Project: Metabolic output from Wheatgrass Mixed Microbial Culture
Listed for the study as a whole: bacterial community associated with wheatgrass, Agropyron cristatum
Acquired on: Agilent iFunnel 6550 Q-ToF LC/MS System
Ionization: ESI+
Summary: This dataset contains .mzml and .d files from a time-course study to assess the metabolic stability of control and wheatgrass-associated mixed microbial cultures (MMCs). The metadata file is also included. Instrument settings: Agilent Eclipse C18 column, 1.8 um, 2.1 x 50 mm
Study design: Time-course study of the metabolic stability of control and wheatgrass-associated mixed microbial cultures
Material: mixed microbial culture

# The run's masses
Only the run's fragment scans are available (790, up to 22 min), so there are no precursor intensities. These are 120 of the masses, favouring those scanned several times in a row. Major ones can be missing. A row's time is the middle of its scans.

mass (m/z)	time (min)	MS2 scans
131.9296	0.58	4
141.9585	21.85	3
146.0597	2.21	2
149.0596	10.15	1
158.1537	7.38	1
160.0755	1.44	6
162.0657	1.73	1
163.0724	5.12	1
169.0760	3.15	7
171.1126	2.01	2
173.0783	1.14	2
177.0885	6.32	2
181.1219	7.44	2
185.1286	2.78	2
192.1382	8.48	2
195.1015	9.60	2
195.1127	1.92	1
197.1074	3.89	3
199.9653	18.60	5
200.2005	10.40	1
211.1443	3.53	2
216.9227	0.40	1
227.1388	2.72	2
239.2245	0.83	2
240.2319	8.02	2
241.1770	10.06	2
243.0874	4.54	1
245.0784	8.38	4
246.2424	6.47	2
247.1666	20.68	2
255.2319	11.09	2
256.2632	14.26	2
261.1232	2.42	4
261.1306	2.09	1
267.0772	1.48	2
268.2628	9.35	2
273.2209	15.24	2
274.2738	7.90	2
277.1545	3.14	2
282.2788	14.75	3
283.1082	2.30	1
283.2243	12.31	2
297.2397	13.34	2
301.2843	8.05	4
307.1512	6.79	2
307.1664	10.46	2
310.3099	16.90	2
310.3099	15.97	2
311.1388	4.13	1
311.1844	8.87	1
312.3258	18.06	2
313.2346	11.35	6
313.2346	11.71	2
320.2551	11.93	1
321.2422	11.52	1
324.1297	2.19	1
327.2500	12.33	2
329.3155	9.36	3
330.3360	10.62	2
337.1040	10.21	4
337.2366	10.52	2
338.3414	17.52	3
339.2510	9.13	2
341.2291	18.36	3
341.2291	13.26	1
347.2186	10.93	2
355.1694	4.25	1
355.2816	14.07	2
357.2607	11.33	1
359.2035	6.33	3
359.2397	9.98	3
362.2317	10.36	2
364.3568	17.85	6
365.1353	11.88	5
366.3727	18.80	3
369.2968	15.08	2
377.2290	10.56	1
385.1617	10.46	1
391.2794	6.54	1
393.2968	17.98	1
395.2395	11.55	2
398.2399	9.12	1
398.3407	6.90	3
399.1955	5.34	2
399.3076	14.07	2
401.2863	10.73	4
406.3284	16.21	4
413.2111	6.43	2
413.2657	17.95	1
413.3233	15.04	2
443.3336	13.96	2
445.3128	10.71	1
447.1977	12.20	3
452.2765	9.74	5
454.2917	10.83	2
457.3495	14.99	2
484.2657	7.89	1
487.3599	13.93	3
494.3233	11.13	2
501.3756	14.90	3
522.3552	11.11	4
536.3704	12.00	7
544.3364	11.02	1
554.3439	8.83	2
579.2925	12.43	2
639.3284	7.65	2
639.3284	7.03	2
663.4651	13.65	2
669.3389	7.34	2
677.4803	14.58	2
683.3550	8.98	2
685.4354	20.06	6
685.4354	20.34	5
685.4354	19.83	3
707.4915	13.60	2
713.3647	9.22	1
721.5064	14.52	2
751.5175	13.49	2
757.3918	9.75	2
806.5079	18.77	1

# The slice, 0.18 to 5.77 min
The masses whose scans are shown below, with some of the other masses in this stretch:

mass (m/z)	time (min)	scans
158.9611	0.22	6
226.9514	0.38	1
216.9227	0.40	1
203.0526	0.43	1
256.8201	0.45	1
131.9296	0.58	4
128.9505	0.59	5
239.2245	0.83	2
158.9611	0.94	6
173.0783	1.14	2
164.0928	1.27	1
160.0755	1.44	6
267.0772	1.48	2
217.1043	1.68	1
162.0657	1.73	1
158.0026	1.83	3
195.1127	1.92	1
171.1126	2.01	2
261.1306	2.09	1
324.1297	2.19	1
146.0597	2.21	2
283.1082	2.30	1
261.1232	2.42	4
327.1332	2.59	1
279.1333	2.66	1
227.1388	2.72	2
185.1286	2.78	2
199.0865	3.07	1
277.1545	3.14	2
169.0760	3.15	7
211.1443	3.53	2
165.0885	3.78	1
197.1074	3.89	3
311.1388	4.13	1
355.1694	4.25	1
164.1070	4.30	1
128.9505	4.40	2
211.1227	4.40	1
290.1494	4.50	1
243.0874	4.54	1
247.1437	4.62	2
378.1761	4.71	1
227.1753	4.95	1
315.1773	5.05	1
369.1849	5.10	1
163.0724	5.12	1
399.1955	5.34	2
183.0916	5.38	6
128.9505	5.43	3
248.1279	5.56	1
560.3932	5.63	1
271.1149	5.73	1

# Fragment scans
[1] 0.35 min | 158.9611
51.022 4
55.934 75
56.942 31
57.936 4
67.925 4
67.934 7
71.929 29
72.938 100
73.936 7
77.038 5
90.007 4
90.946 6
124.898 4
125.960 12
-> Reads as inorganic or metal-containing ion. Confidence 0.80.

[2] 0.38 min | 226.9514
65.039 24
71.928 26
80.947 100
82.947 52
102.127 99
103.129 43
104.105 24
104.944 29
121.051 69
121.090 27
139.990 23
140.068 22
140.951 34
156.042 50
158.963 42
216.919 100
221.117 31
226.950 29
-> Losses from the precursor: C3H2O3 to 140.951. Formula: undetermined. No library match.

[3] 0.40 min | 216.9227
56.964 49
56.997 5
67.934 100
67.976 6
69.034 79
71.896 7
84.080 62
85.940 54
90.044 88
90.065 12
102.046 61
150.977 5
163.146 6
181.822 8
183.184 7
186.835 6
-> Formula: undetermined. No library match.

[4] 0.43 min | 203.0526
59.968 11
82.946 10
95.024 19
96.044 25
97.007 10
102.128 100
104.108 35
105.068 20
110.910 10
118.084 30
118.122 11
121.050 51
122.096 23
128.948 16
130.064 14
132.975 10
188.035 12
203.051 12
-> Fragments with one fitting formula: 96.044 C5H6NO+, 95.024 C4H3N2O+. Formula: undetermined. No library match.

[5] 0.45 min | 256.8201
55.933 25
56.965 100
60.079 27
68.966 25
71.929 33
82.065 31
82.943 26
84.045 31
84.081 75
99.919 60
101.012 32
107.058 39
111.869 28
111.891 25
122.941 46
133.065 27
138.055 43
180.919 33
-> Formula: undetermined. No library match.

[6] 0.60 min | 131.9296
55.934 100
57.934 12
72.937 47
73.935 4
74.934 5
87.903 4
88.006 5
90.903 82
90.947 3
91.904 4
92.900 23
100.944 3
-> Reads as inorganic or metal-containing ion. Confidence 0.80.

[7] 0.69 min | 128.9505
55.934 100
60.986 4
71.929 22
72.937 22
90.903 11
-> Reads as inorganic or metal-containing ion. Confidence 0.80.

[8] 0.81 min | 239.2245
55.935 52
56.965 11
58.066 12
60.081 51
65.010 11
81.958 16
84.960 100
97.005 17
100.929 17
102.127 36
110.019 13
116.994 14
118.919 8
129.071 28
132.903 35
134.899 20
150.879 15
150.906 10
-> Fragments with one fitting formula: 102.127 C6H16N+, 60.081 C3H10N+, 58.066 C3H8N+. Formula: undetermined. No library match.

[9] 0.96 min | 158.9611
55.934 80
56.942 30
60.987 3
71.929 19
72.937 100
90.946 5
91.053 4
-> Reads as inorganic or metal-containing ion. Confidence 0.80.

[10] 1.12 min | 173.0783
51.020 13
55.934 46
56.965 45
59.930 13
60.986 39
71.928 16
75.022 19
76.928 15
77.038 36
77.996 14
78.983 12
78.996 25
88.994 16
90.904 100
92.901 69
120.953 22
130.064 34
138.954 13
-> Formula: undetermined. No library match.

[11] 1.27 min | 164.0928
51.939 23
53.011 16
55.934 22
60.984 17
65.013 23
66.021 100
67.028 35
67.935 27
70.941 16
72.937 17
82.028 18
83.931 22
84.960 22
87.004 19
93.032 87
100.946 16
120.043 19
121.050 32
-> Tentatively 6-dimethylaminopurine, CN(C)c1ncnc2nc[nH]c12 (C7H9N5, [M+H]+).

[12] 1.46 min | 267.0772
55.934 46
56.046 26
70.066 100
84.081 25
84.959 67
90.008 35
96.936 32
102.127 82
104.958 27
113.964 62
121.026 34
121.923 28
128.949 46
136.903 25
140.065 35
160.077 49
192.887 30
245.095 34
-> Best ion formula, uncertain: C10H16N2NaO3S+.

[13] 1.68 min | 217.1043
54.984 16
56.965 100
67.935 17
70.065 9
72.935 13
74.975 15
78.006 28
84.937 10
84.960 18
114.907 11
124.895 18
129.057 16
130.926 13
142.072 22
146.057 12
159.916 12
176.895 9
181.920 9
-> Losses from the precursor: C2H5NO2 to 142.072. Fragments with one fitting formula: 70.065 C4H8N+. Formula: undetermined. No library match.

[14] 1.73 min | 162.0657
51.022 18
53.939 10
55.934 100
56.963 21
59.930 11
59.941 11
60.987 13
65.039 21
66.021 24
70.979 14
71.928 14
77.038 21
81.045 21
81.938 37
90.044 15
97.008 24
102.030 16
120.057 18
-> Fragments with one fitting formula: 81.045 C4H5N2+, 77.038 C6H5+, 65.039 C5H5+. Formula: undetermined. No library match.

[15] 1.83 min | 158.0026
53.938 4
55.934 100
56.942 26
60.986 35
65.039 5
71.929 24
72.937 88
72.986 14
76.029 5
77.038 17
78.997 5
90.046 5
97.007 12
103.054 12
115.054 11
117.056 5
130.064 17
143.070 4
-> Reads as inorganic or metal-containing ion. Confidence 0.80.

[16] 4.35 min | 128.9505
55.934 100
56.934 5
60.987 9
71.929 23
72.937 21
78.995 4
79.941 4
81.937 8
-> Reads as inorganic or metal-containing ion. Confidence 0.80.

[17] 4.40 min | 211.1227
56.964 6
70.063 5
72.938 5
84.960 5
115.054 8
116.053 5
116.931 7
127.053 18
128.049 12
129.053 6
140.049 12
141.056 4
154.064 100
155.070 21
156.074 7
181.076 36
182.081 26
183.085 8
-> Tentatively 1-propyl-9H-pyrido[3,4-b]indole, CCCc1nccc2c1[nH]c1ccccc12 (C14H14N2, [M+H]+). This scan alone may not settle the call. Confidence 0.59.
Possible structures for C14H14N2 [M+H]+ (probability): 1-propyl-9H-pyrido[3,4-b]indole, CCCc1nccc2c1[nH]c1ccccc12, p=0.59; other, p=0.41

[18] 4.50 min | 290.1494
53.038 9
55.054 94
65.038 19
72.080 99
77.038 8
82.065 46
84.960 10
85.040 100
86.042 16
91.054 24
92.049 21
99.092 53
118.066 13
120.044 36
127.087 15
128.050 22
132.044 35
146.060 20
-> Best ion formula, uncertain: C15H20N3O3+. Confidence 0.69.

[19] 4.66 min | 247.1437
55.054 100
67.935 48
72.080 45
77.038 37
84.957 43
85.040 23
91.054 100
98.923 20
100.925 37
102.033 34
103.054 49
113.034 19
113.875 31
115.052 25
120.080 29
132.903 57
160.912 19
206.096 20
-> Best ion formula, uncertain: C14H19N2O2+.

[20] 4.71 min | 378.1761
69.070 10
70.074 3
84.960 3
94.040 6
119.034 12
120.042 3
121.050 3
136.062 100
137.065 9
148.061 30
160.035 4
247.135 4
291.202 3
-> Fragments with one fitting formula: 136.062 C5H6N5+, 94.040 C4H4N3+, 69.070 C5H9+. Possible markers: 136.062 (protonated adenine). Formula: undetermined. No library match.

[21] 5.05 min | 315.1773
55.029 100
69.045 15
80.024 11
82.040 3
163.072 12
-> Fragments with one fitting formula: 80.024 C3H2N3+, 69.045 C3H5N2+, 55.029 C2H3N2+. Tentative formulas, best first: C12H23N6O4+, score 0.44. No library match.

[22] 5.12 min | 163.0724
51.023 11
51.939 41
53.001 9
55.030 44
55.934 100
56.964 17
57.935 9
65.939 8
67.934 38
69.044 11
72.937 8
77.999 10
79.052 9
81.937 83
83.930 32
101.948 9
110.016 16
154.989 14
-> Fragments with one fitting formula: 69.044 C3H5N2+, 55.030 C2H3N2+, 51.023 C4H3+. Formula: undetermined. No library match.

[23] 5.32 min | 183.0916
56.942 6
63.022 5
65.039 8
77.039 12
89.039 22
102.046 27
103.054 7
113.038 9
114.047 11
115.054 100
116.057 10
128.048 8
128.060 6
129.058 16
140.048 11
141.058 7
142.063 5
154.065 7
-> Likely Harman, Cc1nccc2c1[nH]c1ccccc12 (C12H10N2, [M+H]+). Confidence 0.76. Likely class: Harmala alkaloids.
Possible structures for C12H10N2 [M+H]+ (probability): Harman, Cc1nccc2c1[nH]c1ccccc12, p=0.76; other, p=0.24

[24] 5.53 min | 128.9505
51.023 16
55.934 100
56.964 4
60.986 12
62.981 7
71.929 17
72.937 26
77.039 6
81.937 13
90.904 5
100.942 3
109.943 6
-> Reads as inorganic or metal-containing ion. Confidence 0.80.

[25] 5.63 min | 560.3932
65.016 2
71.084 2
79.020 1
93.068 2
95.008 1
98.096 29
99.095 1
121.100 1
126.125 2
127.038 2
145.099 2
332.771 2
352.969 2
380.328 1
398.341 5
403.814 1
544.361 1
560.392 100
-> Losses from the precursor: C6H10O5 to 398.341. Ion C33H54NO6+, likely [M+H]+ of C33H53NO6; structure open. Confidence 0.82.
Possible structures (probability): gamma-Chaconine, CC1CCC2C(C)C3C(CC4C5CC=C6CC(OC7OC(CO)C(O)C(O)C7O)CCC6(C)C5CCC43C)N2C1 as [M+H]+, p=0.14; Capsicastrine, CC1CCC(C(C)C2C(O)CC3C4CC=C5CC(OC6OC(CO)C(O)C(O)C6O)CCC5(C)C4CCC32C)NC1 as [M+H-H2O]+, p=0.05; other, p=0.81

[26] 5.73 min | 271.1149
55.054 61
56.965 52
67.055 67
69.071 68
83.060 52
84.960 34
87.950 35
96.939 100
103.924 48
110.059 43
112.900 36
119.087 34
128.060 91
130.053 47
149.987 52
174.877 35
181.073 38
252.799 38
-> Fragments with one fitting formula: 83.060 C4H7N2+, 67.055 C5H7+, 55.054 C4H7+. Formula: undetermined. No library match.

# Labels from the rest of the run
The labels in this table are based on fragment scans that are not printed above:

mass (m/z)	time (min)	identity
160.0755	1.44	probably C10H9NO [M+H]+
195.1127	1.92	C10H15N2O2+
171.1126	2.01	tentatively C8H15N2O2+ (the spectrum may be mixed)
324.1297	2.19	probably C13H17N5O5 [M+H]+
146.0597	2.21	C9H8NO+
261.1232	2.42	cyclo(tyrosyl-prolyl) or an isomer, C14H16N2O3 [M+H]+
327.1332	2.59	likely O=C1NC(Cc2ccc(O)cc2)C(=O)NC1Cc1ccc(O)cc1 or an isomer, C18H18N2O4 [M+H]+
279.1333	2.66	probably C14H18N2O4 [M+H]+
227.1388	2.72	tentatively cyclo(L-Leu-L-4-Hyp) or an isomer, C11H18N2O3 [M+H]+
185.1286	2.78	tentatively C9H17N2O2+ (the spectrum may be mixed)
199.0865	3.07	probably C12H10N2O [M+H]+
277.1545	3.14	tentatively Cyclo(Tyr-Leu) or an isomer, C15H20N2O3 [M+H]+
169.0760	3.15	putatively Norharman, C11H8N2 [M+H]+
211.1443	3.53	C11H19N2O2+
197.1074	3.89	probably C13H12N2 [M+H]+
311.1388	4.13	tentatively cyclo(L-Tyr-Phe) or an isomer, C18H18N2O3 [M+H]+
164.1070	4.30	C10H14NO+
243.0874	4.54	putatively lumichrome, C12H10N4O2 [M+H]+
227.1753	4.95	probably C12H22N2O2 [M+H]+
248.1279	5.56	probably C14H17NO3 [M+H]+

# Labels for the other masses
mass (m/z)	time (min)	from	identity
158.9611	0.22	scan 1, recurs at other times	probably an inorganic or metal-containing ion (perhaps background, or a peak's tail)
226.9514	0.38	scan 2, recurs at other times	unlabelled (perhaps background, or a peak's tail)
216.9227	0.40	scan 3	unlabelled
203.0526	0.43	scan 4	unlabelled
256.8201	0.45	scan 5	unlabelled
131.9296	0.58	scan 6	probably an inorganic or metal-containing ion
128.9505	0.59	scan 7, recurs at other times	probably an inorganic or metal-containing ion (perhaps background, or a peak's tail)
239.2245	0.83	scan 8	unlabelled
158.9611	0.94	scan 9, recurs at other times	probably an inorganic or metal-containing ion (perhaps background, or a peak's tail)
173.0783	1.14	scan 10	unlabelled
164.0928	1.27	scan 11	tentatively 6-dimethylaminopurine, C7H9N5 [M+H]+
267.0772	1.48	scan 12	tentatively C10H16N2NaO3S+
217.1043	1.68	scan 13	unlabelled
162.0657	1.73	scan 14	unlabelled
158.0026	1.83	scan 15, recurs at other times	probably an inorganic or metal-containing ion (perhaps background, or a peak's tail)
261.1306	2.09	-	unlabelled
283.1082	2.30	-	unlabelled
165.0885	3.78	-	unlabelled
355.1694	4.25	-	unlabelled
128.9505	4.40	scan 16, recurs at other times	probably an inorganic or metal-containing ion (perhaps background, or a peak's tail)
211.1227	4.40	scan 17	tentatively 1-propyl-9H-pyrido[3,4-b]indole, C14H14N2 [M+H]+
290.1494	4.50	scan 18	tentatively C15H20N3O3+
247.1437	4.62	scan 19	tentatively C14H19N2O2+
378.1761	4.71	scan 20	unlabelled
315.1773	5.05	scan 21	unlabelled
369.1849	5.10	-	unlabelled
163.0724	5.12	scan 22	unlabelled
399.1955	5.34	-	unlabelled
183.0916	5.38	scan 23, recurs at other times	likely Harman, C12H10N2 [M+H]+ (perhaps background, or a peak's tail)
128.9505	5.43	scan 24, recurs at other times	probably an inorganic or metal-containing ion (perhaps background, or a peak's tail)
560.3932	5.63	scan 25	probably C33H53NO6 [M+H]+
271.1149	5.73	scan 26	unlabelled